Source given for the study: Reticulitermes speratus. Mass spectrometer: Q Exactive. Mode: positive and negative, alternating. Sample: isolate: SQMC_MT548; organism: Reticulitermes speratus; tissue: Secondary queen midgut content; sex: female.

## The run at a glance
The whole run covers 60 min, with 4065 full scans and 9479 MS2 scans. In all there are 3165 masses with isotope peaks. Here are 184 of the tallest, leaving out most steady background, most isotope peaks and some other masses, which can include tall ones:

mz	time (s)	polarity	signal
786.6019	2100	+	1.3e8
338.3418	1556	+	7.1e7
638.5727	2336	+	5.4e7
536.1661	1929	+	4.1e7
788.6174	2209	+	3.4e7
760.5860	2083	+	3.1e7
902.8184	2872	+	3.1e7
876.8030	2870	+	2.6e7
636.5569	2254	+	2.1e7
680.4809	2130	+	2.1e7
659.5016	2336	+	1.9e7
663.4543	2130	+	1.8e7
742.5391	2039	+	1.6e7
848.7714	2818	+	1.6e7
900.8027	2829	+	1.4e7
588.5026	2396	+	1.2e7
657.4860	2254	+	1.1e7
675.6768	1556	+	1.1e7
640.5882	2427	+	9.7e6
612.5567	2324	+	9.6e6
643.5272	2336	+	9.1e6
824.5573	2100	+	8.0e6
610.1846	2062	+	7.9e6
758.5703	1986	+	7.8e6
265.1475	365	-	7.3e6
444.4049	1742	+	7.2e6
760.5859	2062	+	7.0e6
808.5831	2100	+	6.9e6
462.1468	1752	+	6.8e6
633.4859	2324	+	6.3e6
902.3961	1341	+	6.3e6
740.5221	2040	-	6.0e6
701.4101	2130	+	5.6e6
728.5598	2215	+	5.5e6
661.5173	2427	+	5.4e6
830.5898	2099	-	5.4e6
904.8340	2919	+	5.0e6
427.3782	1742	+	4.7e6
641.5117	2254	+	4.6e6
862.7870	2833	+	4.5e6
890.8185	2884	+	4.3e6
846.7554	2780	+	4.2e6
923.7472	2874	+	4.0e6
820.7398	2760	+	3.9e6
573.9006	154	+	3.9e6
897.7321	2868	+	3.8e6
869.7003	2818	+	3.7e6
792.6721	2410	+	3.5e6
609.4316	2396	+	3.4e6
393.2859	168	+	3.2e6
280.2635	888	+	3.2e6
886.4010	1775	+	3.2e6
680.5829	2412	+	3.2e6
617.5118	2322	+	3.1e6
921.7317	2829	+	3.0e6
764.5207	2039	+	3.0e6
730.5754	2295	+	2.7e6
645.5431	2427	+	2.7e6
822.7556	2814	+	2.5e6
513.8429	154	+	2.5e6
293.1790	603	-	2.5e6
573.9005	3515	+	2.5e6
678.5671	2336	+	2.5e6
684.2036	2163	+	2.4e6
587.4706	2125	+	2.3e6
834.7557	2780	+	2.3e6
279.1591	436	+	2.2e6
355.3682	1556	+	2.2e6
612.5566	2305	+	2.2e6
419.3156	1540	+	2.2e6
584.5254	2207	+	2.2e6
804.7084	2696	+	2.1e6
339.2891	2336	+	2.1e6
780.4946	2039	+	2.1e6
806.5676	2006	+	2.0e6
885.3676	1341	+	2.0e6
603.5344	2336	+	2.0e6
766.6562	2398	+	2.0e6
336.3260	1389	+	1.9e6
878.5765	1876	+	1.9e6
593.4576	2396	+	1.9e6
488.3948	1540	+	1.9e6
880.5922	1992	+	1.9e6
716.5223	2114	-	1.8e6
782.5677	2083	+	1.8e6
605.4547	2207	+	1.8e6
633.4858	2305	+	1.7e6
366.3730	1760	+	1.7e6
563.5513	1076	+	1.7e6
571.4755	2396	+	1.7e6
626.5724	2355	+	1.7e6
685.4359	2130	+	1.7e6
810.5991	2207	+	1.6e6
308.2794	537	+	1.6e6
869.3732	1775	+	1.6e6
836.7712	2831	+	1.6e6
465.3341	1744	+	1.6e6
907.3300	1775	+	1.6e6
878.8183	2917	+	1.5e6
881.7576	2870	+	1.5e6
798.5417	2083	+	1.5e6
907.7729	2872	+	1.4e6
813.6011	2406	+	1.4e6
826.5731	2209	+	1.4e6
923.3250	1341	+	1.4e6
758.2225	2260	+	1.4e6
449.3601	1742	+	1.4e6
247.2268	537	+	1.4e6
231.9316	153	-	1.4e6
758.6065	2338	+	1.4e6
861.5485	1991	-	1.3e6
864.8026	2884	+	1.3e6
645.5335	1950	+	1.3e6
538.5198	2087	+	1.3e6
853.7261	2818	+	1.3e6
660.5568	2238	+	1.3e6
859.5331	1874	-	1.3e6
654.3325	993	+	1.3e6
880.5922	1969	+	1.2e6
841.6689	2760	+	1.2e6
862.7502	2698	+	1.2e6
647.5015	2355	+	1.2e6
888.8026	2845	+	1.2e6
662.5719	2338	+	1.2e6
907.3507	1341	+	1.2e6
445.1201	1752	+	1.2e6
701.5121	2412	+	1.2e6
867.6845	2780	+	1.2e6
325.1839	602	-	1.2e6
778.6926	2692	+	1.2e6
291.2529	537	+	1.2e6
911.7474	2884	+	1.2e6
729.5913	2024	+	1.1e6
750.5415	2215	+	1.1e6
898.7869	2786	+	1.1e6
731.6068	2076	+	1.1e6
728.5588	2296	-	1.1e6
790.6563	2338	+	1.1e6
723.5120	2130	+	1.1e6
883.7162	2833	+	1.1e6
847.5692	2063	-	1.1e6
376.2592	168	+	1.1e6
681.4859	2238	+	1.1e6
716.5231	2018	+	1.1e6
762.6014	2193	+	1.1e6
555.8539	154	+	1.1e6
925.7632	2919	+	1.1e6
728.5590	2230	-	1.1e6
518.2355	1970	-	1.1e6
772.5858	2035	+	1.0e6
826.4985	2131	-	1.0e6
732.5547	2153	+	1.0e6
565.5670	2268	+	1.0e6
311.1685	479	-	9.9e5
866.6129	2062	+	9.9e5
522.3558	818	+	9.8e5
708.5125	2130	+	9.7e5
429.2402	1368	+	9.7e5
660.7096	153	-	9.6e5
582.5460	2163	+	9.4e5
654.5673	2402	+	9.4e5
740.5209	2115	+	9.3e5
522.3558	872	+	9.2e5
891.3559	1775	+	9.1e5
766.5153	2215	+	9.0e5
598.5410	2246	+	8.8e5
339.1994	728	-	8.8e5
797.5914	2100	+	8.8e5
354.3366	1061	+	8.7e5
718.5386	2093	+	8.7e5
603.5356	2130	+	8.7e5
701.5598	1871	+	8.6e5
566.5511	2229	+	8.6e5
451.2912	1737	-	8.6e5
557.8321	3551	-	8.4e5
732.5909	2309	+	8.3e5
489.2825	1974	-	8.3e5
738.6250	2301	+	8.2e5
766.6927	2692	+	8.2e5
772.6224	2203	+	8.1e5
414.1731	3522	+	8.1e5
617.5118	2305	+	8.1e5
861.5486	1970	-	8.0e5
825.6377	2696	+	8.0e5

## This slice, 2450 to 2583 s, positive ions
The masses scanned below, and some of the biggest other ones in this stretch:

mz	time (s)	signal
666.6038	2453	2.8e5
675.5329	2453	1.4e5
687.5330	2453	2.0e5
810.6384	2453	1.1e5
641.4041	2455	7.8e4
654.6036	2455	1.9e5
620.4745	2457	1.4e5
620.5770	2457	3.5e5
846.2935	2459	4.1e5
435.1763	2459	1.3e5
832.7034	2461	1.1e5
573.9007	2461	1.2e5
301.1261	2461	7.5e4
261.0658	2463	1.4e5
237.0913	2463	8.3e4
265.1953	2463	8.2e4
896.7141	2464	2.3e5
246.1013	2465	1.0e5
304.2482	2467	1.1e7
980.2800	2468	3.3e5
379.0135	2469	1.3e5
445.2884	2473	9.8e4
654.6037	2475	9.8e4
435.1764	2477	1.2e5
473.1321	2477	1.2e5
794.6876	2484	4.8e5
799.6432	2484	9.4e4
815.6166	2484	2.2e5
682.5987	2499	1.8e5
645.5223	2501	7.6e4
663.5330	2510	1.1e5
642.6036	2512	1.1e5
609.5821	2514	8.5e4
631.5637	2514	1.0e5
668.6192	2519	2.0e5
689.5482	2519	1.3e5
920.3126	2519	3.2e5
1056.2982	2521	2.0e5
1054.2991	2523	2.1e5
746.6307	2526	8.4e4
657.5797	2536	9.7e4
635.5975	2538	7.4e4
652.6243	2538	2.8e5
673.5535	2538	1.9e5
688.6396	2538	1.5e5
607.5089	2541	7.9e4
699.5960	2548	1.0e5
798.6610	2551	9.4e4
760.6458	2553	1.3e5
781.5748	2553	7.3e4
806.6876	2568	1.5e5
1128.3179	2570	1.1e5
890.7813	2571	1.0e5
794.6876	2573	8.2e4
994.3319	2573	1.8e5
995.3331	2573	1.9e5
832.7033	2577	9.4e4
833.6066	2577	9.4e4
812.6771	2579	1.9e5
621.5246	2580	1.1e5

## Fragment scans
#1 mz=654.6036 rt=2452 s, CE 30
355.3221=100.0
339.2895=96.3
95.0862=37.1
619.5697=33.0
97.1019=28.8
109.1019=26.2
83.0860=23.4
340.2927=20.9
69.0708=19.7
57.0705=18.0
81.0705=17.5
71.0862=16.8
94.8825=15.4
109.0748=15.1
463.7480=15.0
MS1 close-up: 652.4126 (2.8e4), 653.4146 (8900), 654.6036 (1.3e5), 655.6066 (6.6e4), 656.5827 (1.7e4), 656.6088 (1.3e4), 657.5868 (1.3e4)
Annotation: Level 3: DG 18:1_19:0 | C40H76O5 | [M+NH4]+.
Fragment ions:
  57.0705: C4H9+
  69.0708: C5H9+
  71.0862: C5H11+
  81.0705: C6H9+
  83.0860: C6H11+
  95.0862: C7H11+
  97.1019: C7H13+
  109.1019: C8H13+
  339.2895: C21H39O3+
  355.3221: C22H43O3+

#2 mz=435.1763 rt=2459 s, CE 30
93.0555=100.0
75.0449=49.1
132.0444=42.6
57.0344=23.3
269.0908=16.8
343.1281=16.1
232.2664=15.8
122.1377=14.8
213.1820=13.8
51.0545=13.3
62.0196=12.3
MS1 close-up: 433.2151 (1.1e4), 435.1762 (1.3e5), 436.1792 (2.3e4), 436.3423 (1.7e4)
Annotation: Tentative composition C21H27N2O8+. (p = 0.63).
Structure candidates for C21H26N2O8 [M+H]+, most likely first:
  O=C(Nc1ccc(Cc2ccc(NC(=O)OCC(O)CO)cc2)cc1)OCC(O)CO (in silico) (0.18)
  none of these (0.82)
Fragment ions:
  57.0344: C3H5O+
  75.0449: C3H7O2+
  93.0555: C3H9O3+
  132.0444: C8H6NO+
  269.0908: C12H15NO6+•
  343.1281: C15H21NO8+•

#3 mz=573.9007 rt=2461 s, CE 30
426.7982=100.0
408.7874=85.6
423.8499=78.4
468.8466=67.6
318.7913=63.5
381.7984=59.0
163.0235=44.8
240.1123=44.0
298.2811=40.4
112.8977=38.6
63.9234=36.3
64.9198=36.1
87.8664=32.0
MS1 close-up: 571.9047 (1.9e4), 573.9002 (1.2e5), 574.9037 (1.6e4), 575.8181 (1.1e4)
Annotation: Reads as inorganic or metal-containing ion. (p = 0.65)

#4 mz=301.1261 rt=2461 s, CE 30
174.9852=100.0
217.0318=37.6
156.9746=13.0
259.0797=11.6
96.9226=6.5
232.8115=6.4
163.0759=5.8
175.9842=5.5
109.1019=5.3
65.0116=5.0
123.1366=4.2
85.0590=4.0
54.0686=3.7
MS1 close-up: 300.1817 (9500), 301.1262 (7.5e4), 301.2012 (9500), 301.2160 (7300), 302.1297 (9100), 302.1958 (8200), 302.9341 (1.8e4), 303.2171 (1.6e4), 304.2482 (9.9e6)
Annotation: Losses from the precursor: C3H6 to 259.0797. Tentative formulas, best first: C18H21O2S+, score 0.54. Under C18H21O2S+: fragment formulas: 259.0797 C15H15O2S+, 217.0318 C12H9O2S+, 163.0759 C10H11O2+, 109.1019 C8H13+. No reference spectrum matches.

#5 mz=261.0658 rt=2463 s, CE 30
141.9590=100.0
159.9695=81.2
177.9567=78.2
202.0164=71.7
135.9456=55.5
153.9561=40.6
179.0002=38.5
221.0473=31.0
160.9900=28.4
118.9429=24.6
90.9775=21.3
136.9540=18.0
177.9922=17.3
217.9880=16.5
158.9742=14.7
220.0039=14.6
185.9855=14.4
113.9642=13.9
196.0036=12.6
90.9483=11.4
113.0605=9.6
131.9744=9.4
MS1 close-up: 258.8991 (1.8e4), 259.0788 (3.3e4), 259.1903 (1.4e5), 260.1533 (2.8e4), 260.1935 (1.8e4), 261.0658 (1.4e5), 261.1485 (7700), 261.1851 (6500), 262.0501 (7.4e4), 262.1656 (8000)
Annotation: Likely iron adduct ion: FeC9H19NO4+. (p = 0.83)

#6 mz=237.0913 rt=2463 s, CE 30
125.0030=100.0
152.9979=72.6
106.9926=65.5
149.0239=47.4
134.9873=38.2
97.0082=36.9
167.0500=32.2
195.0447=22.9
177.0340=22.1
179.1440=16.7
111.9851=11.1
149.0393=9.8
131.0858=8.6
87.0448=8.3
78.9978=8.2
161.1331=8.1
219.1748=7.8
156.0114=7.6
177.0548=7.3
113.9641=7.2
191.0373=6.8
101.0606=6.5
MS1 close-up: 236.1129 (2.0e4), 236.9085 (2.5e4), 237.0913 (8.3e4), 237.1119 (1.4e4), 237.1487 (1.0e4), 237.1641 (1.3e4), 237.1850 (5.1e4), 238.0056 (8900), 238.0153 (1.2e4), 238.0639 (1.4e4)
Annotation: Formula: undetermined. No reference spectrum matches. The spectrum may be mixed.

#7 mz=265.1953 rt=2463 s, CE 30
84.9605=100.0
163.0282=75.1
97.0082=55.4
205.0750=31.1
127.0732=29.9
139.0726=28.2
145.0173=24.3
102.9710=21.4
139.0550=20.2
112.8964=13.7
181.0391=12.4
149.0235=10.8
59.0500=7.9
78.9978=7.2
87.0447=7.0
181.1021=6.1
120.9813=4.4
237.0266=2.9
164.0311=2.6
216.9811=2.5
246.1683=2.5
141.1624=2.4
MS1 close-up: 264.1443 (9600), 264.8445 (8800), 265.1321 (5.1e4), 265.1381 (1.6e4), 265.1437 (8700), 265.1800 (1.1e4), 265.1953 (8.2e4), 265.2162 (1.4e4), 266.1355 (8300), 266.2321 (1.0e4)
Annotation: Formula: undetermined. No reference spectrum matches. The spectrum may be mixed.

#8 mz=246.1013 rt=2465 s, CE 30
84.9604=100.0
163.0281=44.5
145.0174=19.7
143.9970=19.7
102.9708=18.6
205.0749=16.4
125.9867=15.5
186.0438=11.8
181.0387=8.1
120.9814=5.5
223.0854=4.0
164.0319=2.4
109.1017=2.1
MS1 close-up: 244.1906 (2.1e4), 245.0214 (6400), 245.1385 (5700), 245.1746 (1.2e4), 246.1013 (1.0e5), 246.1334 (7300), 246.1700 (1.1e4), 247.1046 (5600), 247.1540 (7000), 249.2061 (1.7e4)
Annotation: Likely calcium adduct ion: CaC9H20NO4+. (p = 0.85)

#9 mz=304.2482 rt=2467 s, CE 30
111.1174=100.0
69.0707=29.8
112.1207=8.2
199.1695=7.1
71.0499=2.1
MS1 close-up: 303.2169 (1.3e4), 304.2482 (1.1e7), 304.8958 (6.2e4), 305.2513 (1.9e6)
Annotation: [M+NH4]+ of C16H30O4, probably 2,2,4-Trimethyl-1,3-pentadienol diisobutyrate, CC(C)C(=O)OCC(C)(C)C(OC(=O)C(C)C)C(C)C. (p = 0.87). Class: Carboxylic acids and derivatives.
Structure candidates for C16H30O4 [M+NH4]+, most likely first:
  2,2,4-Trimethyl-1,3-pentadienol diisobutyrate, CC(C)C(=O)OCC(C)(C)C(OC(=O)C(C)C)C(C)C (0.87)
  (3-butanoyloxy-2,2,4-trimethylpentyl) butanoate, CCCC(=O)OCC(C)(C)C(OC(=O)CCC)C(C)C (0.04)
  none of these (0.09)
Fragment ions:
  69.0707: C5H9+
  111.1174: C8H15+
  199.1695: C12H23O2+

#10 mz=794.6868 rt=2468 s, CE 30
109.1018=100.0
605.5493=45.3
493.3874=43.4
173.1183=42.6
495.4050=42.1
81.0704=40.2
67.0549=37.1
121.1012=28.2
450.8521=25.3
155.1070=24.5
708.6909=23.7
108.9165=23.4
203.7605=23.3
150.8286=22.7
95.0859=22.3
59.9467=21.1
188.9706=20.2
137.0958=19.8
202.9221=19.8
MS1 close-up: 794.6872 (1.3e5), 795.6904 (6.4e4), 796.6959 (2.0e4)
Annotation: Tentative composition C48H92NO7+. (p = 0.66).
Fragment ions:
  67.0549: C5H7+
  81.0704: C6H9+
  95.0859: C7H11+
  109.1018: C8H13+
  121.1012: C9H13+
  137.0958: C9H13O+
  155.1070: C9H15O2+
  173.1183: C9H17O3+
  495.4050: C30H55O5+

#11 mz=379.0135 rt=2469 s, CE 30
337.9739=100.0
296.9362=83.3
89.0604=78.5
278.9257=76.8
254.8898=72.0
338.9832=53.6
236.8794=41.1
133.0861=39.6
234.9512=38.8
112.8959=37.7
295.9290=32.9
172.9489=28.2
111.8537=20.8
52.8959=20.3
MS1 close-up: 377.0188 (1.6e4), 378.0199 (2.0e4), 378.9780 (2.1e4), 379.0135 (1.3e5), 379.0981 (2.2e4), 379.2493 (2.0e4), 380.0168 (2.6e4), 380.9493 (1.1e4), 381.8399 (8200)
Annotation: Reads as inorganic or metal-containing ion. (p = 0.80)

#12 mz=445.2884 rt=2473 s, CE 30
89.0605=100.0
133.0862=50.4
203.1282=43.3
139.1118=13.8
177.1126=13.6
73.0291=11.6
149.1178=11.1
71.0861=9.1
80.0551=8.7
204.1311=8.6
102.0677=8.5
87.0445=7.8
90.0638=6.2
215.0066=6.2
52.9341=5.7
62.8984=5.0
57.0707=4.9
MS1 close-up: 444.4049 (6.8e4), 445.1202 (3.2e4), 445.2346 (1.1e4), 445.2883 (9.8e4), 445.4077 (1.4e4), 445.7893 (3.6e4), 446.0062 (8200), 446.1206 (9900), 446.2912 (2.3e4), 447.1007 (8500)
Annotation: Formula: undetermined. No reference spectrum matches. The spectrum may be mixed.

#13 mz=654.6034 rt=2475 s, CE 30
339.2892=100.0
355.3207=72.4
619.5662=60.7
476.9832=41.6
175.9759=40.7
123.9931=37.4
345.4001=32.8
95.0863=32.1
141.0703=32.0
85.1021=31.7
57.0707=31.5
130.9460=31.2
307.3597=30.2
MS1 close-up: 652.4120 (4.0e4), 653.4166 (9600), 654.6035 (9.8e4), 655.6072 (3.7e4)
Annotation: Fragments are those of a diacylglycerol. Mass fits DG 18:1_19:0, C40H76O5, as [M+NH4]+.
Fragment ions:
  57.0707: C4H9+
  85.1021: C6H13+
  95.0863: C7H11+
  141.0703: C11H9+
  355.3207: C22H43O3+
  619.5662: C40H75O4+

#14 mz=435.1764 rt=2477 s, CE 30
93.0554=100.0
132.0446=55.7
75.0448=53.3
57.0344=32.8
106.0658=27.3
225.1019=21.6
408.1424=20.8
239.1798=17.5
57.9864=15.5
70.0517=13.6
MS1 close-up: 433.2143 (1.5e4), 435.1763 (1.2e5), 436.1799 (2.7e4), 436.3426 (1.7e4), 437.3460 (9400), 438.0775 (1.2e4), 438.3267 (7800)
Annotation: Tentative composition C21H27N2O8+. (p = 0.63).
Structure candidates for C21H26N2O8 [M+H]+, most likely first:
  O=C(Nc1ccc(Cc2ccc(NC(=O)OCC(O)CO)cc2)cc1)OCC(O)CO (in silico) (0.18)
  none of these (0.82)
Fragment ions:
  57.0344: C3H5O+
  75.0448: C3H7O2+
  93.0554: C3H9O3+
  106.0658: C7H8N+
  132.0446: C8H6NO+
  225.1019: C14H13N2O+
  239.1798: C18H23+

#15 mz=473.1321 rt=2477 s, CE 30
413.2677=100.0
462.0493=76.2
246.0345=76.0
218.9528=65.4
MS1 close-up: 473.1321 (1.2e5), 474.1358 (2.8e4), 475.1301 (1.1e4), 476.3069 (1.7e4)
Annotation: Ion formula C21H26KN2O8+; adduct and structure open. Another ion of the same compound would help confirm this. Much of the strong signal is not assigned to this ion.

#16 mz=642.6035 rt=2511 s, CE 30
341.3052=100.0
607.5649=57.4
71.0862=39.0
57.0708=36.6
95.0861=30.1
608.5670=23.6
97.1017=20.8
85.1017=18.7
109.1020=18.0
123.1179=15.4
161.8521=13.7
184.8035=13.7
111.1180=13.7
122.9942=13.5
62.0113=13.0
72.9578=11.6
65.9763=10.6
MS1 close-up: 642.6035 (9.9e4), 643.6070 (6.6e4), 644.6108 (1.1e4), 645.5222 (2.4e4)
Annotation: The fragments point to diacylglycerol: DG 18:0_18:0, C39H76O5, [M+NH4]+.
Fragment ions:
  57.0708: C4H9+
  71.0862: C5H11+
  85.1017: C6H13+
  95.0861: C7H11+
  97.1017: C7H13+
  109.1020: C8H13+
  111.1180: C8H15+
  123.1179: C9H15+
  341.3052: C21H41O3+

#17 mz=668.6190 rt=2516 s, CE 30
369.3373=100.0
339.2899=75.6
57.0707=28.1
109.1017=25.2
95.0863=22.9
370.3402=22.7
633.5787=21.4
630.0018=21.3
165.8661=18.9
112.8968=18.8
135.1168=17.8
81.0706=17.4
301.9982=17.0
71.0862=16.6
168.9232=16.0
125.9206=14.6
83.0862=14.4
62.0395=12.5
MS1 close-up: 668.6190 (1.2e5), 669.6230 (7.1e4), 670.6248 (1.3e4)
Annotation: Ion C41H82NO5+, likely [M+NH4]+ of C41H78O5; structure open. (p = 1.00). Class: Glycerolipids.
Fragment ions:
  57.0707: C4H9+
  71.0862: C5H11+
  81.0706: C6H9+
  83.0862: C6H11+
  95.0863: C7H11+
  109.1017: C8H13+
  135.1168: C10H15+
  339.2899: C21H39O3+
  369.3373: C23H45O3+

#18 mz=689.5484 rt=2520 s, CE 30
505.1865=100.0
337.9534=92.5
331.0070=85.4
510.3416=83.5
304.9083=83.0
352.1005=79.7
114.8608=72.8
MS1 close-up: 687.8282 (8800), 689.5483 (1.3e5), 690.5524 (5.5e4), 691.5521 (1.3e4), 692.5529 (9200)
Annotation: Comes out with scan 17, and together they fit one molecule, C41H78O5, as [M+NH4]+ there and [M+K]+ here. So this ion is probably C41H78KO5+.

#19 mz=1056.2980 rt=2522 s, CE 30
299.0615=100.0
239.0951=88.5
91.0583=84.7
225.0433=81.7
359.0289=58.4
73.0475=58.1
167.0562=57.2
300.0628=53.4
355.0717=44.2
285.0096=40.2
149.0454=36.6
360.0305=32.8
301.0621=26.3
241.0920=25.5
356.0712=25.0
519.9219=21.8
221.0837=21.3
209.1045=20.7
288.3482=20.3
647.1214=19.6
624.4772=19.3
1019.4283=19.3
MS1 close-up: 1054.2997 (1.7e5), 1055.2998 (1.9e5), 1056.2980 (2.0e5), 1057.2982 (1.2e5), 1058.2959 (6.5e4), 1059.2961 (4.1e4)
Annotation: Reads as siloxane background ion. (p = 0.95)

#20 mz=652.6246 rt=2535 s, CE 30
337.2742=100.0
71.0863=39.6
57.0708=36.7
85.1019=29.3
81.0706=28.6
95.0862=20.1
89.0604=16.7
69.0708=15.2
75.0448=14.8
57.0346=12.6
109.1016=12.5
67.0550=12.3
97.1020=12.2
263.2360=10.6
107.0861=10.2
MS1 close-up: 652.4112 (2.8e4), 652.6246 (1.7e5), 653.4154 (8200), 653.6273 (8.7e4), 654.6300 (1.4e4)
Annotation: Formula: undetermined. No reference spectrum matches.

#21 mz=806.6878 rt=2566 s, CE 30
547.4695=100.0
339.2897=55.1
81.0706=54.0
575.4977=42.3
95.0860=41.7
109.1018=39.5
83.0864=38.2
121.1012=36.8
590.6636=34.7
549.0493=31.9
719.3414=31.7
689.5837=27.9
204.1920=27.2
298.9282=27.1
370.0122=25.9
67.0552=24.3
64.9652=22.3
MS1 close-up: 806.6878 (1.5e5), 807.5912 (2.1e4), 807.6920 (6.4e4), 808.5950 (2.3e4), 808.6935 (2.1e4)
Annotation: Formula: undetermined. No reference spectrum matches.

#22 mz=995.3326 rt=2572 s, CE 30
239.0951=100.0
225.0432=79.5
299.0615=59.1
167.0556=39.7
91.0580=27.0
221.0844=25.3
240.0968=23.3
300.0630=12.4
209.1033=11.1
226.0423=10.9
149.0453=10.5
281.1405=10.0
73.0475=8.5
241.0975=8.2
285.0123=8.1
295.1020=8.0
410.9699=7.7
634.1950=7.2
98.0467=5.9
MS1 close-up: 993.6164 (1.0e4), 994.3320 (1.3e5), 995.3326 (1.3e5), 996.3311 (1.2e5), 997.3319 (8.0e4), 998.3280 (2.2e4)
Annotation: Reads as siloxane background ion. (p = 0.95)

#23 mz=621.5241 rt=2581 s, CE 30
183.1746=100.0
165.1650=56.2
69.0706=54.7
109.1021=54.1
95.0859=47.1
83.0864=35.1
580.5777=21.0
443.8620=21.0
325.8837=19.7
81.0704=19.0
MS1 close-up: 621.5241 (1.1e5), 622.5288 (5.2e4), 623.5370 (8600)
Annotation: Formula: undetermined. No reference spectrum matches.

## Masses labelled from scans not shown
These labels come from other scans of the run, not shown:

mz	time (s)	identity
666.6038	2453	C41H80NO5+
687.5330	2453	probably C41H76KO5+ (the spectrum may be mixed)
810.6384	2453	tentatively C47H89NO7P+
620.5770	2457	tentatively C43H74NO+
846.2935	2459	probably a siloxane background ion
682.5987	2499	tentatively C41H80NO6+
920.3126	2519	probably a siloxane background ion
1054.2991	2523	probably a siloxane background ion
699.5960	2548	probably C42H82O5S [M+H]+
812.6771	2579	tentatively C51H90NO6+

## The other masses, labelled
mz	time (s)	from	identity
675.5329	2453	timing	probably [M+K]+ of the molecule that gives 654.6036 (DG 18:1_19:0)
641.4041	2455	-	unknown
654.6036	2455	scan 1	DG 18:1_19:0, C40H76O5 [M+NH4]+
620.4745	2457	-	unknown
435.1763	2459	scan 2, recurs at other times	tentatively C21H27N2O8+ (perhaps background, or a peak's tail)
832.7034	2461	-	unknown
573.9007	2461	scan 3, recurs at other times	probably an inorganic or metal-containing ion (perhaps background, or a peak's tail)
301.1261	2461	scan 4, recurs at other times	unknown (perhaps background, or a peak's tail)
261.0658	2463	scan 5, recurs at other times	probably an iron adduct ion (perhaps background, or a peak's tail)
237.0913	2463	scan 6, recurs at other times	unknown (perhaps background, or a peak's tail)
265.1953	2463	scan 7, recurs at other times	unknown (perhaps background, or a peak's tail)
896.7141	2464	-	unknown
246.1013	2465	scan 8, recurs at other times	probably a calcium adduct ion (perhaps background, or a peak's tail)
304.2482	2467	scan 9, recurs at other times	likely 2,2,4-Trimethyl-1,3-pentadienol diisobutyrate, C16H30O4 [M+NH4]+, usually a lab contaminant (perhaps background, or a peak's tail)
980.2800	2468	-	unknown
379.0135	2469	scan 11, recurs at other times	probably an inorganic or metal-containing ion (perhaps background, or a peak's tail)
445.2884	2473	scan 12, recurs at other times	unknown (perhaps background, or a peak's tail)
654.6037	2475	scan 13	DG 18:1_19:0, C40H76O5 [M+NH4]+
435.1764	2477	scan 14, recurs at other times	tentatively C21H27N2O8+ (perhaps background, or a peak's tail)
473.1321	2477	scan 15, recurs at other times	probably C21H26KN2O8+ (the spectrum may be mixed) (perhaps background, or a peak's tail)
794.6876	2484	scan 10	tentatively C48H92NO7+, which with 799.6432 and 815.6166 fits [M+NH4]+ of C48H88O7
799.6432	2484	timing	probably [M+Na]+ of the molecule that gives 794.6876 (tentatively C48H88O7)
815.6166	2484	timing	probably [M+K]+ of the molecule that gives 794.6876 (tentatively C48H88O7)
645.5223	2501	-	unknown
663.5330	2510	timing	probably [M+K]+ of the molecule that gives 642.6036 (DG 18:0_18:0)
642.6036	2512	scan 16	DG 18:0_18:0, C39H76O5 [M+NH4]+
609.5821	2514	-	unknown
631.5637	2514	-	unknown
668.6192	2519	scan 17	probably C41H78O5 [M+NH4]+
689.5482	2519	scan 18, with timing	probably [M+K]+ of the molecule that gives 668.6192 (C41H78O5)
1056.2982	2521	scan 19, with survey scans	probably an isotope peak of 1054.2991
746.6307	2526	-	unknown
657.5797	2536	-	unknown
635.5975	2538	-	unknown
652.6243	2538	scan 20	unknown
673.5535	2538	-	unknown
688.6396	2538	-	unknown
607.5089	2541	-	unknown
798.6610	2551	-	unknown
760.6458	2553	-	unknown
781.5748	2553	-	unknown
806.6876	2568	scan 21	unknown
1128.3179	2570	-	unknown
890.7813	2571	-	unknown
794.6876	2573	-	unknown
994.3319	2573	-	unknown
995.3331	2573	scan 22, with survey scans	probably an isotope peak of 994.3319
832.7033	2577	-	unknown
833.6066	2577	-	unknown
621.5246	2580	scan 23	unknown

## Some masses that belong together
- At 2455 s, 2 masses probably come from one molecule, DG 18:1_19:0 (C40H76O5): 654.6036 [M+NH4]+ and 675.5329 [M+K]+.
- At 2484 s, 3 masses probably come from one molecule, C48H88O7: 794.6876 [M+NH4]+, 799.6432 [M+Na]+ and 815.6166 [M+K]+.
- At 2512 s, 2 masses probably come from one molecule, DG 18:0_18:0 (C39H76O5): 642.6036 [M+NH4]+ and 663.5330 [M+K]+.
- At 2519 s, 2 masses probably come from one molecule, C41H78O5: 668.6192 [M+NH4]+ and 689.5482 [M+K]+.